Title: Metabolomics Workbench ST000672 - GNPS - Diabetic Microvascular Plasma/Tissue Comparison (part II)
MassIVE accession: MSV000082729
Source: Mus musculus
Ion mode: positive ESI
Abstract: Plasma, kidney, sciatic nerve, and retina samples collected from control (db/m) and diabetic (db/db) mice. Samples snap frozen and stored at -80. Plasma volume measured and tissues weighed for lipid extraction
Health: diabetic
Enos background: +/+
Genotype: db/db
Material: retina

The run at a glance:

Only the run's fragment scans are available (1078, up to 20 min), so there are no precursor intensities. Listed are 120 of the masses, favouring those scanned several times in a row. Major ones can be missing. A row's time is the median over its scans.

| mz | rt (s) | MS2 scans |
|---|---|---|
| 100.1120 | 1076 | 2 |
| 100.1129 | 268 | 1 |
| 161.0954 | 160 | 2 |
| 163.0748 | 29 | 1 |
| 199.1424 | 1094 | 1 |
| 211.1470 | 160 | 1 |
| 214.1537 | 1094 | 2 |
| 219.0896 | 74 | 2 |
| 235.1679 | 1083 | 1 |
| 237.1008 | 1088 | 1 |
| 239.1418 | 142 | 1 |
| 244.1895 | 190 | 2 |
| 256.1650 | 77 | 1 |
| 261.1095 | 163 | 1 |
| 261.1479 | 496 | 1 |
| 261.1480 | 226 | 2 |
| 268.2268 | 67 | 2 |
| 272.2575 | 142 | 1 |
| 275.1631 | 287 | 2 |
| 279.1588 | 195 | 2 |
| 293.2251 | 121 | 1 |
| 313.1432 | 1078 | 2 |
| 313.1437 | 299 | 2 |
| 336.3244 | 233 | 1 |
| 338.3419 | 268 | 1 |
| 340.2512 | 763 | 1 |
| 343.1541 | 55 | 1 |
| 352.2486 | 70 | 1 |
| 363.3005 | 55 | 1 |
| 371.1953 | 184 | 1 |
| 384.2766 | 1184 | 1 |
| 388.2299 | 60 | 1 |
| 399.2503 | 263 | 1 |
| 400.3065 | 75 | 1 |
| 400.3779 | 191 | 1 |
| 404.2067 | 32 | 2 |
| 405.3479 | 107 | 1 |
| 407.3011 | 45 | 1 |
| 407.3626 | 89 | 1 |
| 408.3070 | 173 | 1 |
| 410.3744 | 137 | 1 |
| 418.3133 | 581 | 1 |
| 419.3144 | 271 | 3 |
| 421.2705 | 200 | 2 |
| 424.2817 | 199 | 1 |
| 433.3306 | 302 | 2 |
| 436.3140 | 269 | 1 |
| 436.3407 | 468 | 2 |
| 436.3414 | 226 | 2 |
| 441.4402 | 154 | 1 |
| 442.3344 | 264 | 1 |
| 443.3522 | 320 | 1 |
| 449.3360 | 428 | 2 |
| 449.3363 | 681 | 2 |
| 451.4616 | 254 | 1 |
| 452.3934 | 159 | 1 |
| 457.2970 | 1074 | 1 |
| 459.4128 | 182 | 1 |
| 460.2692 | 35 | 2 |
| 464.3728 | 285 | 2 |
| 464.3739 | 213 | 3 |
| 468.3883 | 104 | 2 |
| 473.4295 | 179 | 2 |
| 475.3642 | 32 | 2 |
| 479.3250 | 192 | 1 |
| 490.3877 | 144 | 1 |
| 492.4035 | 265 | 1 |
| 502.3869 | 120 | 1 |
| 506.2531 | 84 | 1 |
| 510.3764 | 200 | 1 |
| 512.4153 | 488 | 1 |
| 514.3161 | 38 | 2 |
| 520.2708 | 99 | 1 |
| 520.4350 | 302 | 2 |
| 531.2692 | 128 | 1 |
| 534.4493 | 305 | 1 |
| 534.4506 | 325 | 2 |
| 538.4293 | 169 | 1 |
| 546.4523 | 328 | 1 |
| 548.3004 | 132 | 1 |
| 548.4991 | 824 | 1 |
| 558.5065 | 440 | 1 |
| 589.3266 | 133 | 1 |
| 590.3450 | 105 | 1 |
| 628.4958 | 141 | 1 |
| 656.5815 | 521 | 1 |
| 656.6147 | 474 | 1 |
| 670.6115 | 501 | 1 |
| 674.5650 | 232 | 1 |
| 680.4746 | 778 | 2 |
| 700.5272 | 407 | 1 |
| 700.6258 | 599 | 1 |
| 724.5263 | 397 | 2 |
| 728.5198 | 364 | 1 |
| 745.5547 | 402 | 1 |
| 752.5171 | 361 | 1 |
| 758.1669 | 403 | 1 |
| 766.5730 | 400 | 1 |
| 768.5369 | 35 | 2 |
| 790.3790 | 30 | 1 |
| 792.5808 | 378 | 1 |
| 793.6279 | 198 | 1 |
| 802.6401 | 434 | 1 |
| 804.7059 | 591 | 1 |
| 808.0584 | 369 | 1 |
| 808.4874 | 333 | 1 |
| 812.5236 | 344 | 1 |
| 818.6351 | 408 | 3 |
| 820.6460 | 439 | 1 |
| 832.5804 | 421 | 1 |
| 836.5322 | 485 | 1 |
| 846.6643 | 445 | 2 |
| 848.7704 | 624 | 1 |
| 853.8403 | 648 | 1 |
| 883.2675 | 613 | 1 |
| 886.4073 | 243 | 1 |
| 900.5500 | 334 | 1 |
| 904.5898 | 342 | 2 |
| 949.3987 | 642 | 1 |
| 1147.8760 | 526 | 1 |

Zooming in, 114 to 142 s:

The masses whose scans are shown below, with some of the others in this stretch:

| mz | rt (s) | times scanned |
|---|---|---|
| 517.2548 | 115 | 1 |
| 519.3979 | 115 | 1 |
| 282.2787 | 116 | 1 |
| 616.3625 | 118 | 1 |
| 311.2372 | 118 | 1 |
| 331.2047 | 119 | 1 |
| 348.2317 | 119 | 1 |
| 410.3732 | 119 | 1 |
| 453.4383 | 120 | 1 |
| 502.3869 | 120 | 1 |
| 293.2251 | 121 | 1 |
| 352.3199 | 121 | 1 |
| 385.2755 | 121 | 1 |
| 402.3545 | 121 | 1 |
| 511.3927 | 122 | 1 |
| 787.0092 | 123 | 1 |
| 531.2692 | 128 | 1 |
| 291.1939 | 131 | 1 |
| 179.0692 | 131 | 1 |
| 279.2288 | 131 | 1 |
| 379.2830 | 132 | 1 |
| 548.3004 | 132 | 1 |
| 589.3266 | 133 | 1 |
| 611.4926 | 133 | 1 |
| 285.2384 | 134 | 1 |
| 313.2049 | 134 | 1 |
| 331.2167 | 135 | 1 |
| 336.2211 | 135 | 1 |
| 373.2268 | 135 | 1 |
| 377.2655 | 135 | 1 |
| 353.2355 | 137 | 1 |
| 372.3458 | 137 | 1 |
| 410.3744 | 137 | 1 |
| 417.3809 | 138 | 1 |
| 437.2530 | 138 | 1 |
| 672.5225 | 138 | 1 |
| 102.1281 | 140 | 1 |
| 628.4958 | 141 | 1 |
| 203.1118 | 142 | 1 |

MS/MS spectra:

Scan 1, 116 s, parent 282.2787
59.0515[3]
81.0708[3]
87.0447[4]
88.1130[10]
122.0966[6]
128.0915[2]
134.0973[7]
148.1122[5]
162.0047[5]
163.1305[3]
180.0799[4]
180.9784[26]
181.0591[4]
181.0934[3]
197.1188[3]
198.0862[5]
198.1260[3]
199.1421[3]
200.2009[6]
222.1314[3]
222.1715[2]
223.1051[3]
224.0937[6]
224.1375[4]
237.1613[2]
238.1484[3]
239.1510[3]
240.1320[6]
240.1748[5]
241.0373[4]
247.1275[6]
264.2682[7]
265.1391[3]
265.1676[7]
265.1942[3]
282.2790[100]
Ion formula probably C18H36NO+.

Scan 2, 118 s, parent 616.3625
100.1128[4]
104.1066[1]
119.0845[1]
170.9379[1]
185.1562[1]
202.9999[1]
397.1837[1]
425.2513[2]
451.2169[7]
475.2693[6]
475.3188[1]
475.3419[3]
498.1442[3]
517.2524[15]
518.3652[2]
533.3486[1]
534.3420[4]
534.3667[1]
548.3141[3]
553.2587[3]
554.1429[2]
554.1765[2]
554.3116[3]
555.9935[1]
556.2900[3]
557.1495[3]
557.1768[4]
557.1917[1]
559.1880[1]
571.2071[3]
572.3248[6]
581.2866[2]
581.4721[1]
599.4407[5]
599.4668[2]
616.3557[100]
Precursor loses C2H8NO4P to 475.3419. Small ions: 104.1066 C5H14NO+, 100.1128 C6H14N+. Formula: undetermined. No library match.

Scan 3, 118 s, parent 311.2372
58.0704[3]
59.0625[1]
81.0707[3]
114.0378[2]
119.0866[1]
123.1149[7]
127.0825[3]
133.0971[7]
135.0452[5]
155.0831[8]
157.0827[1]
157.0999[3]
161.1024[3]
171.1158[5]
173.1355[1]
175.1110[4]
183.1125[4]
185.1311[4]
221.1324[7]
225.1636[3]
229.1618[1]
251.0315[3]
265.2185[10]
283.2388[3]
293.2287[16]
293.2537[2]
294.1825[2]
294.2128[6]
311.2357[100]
Ion formula probably C22H31O+.

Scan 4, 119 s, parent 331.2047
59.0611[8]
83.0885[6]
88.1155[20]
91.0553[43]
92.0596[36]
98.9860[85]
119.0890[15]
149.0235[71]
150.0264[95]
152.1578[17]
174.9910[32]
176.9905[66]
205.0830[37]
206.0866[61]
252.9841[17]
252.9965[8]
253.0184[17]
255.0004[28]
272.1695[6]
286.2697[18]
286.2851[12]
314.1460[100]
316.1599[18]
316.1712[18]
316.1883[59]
Small ions: 91.0553 C7H7+, 59.0611 C2H7N2+. Formula: undetermined. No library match.

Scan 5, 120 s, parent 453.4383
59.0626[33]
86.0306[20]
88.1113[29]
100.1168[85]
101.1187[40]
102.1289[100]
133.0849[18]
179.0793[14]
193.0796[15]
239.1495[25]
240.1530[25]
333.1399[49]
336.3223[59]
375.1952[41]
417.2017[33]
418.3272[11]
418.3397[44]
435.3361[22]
Small ions: 102.1289 C6H16N+, 88.1113 C5H14N+. Formula: undetermined. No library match.

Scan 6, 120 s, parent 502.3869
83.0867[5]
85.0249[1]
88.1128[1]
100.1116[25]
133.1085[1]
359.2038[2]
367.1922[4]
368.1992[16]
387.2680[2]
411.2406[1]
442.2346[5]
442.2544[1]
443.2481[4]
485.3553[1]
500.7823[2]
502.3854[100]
Small ions: 100.1116 C6H14N+, 83.0867 C6H11+. Formula: undetermined. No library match.

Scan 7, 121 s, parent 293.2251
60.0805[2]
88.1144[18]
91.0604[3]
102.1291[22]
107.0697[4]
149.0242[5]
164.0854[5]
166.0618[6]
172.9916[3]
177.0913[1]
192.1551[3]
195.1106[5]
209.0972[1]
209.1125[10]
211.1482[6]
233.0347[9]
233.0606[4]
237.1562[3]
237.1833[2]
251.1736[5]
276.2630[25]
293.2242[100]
Ion formula probably C22H29+. This ion alone may not settle the call.

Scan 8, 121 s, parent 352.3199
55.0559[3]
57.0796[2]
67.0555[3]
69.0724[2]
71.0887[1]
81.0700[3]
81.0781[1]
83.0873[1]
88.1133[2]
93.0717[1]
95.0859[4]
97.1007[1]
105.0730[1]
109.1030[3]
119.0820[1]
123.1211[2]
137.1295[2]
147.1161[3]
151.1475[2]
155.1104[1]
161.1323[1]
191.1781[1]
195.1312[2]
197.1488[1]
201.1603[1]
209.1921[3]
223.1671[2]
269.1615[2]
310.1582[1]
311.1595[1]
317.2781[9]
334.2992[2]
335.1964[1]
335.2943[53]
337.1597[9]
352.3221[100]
Ion formula probably C22H42NO2+. This scan alone may not settle the call.
Assigned peaks: m/z 352.3221 precursor | m/z 335.2943 C22H39O2+ loss of NH3 | m/z 151.1475 C11H19+ | m/z 147.1161 C11H15+ | m/z 95.0859 C7H11+ | m/z 81.0700 C6H9+

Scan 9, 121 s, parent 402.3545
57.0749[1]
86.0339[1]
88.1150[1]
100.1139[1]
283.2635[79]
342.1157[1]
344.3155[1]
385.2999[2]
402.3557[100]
Ion formula probably C23H48NO4+.
Assigned peaks: m/z 402.3557 precursor | m/z 283.2635 C18H35O2+

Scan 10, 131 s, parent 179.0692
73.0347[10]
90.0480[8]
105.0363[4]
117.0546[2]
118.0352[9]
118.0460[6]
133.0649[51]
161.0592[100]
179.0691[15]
The ion is C10H11O3+. Possibly formed in the source.
Assigned peaks: m/z 179.0691 precursor | m/z 161.0592 C10H9O2+ loss of H2O | m/z 133.0649 C9H9O+ loss of CH2O2

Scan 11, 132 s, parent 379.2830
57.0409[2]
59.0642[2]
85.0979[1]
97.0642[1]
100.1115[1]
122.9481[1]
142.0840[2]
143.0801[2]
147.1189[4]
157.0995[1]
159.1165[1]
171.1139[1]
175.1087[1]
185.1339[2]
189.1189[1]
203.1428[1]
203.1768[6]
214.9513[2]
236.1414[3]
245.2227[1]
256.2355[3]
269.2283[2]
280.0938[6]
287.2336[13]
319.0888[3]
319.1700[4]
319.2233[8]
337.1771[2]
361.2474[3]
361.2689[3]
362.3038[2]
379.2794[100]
Small ions: 159.1165 C12H15+, 100.1115 C6H14N+. Formula: undetermined. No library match.

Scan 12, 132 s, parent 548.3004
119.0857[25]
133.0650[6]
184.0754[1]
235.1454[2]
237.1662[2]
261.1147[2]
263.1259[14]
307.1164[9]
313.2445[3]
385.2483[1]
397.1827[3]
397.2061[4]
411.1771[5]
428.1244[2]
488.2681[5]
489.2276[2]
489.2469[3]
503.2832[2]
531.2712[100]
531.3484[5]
Small ions: 119.0857 C9H11+. Formula: undetermined. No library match.

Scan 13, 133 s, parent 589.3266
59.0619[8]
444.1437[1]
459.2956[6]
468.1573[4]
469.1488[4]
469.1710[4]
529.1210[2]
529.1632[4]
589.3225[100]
Ion formula probably C35H45N2O6+. This ion alone may not settle the call.

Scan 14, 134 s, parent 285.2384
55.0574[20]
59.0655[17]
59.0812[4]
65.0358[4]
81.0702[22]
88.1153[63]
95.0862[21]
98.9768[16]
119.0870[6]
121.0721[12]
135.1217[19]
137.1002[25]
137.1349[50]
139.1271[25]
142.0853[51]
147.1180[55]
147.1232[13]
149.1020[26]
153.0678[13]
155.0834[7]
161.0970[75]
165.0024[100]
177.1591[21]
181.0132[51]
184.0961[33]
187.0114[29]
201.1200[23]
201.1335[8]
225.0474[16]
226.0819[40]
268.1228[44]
Small ions: 147.1232 C5H15N4O+, 95.0862 C7H11+, 81.0702 C6H9+. Formula: undetermined. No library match.

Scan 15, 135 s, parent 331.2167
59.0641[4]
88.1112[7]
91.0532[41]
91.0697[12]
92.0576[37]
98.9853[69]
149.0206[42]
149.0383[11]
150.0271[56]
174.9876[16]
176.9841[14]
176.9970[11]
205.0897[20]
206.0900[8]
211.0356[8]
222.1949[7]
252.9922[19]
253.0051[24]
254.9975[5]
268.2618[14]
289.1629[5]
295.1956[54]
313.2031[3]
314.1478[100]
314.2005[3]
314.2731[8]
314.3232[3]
Precursor loses 2 H2O to 295.1956. Small ions: 88.1112 C5H14N+. Formula: undetermined. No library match.

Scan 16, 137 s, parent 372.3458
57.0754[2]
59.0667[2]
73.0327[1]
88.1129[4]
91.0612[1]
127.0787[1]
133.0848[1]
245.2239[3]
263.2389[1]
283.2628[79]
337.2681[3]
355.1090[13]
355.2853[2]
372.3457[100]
The ion is C22H46NO3+.
Assigned peaks: m/z 372.3457 precursor | m/z 283.2628 C18H35O2+ loss of C4H11NO | m/z 88.1129 C5H14N+

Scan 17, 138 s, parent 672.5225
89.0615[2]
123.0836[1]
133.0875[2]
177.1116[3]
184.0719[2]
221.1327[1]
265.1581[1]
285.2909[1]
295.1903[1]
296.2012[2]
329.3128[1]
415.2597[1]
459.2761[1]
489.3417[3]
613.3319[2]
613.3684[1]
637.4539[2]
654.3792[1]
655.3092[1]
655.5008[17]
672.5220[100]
Ion C34H74NO11+, likely [M+NH4]+ of C34H70O11; structure open. Class: Organooxygen compounds. This scan alone may not settle the call.
Candidates for C34H70O11 [M+NH4]+, with the chance of each: CCCCCCCCCCCCCCOCCOCCOCCOCCOCCOCCOCCOCCOCCOCCO 0.44 | not listed 0.56
Assigned peaks: m/z 672.5220 precursor | m/z 655.5008 C34H71O11+ loss of NH3 | m/z 296.2012 C20H26NO+ | m/z 295.1903 C17H27O4+ | m/z 265.1581 C19H21O+ | m/z 221.1327 C17H17+ | m/z 177.1116 C8H17O4+

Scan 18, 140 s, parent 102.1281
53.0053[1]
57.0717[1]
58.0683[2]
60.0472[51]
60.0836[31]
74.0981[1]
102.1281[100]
Ion formula probably C6H16N+.

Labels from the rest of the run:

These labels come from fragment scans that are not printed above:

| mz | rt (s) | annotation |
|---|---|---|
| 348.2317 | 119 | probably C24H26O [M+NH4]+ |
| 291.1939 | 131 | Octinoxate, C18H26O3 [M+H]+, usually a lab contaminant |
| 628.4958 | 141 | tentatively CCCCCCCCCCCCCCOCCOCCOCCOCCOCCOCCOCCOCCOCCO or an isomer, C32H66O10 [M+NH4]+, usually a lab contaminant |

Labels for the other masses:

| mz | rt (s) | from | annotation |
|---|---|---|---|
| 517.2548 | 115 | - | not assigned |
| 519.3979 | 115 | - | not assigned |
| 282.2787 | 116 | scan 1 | tentatively C18H36NO+ |
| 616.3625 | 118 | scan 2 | not assigned |
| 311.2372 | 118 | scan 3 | tentatively C22H31O+ |
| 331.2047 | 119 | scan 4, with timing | probably [M+H]+ of the molecule that gives 348.2317 (C24H26O) |
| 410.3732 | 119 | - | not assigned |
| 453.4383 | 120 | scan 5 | not assigned |
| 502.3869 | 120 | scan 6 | not assigned |
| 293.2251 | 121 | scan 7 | tentatively C22H29+ |
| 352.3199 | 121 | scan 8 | tentatively C22H42NO2+ |
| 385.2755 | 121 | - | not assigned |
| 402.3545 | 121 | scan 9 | tentatively C23H48NO4+ |
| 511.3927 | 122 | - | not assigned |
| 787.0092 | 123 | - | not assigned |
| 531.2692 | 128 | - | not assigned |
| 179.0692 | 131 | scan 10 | C10H11O3+ |
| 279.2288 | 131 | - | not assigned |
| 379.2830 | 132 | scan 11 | not assigned |
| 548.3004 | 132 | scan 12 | not assigned |
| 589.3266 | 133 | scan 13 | tentatively C35H45N2O6+ |
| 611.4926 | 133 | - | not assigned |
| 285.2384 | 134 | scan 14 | not assigned |
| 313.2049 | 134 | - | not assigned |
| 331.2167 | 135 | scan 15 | not assigned |
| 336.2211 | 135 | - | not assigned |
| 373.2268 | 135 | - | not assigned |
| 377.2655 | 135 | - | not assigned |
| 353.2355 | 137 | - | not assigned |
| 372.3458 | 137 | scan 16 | C22H46NO3+ |
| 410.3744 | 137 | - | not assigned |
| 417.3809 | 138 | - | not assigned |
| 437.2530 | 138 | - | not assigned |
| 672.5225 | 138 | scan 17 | probably C34H70O11 [M+NH4]+ |
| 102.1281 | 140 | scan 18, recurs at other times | tentatively C6H16N+ (perhaps background, or a peak's tail) |
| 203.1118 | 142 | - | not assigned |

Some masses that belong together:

- At 119 s, 2 masses probably come from one molecule, C24H26O: 348.2317 [M+NH4]+ and 331.2047 [M+H]+.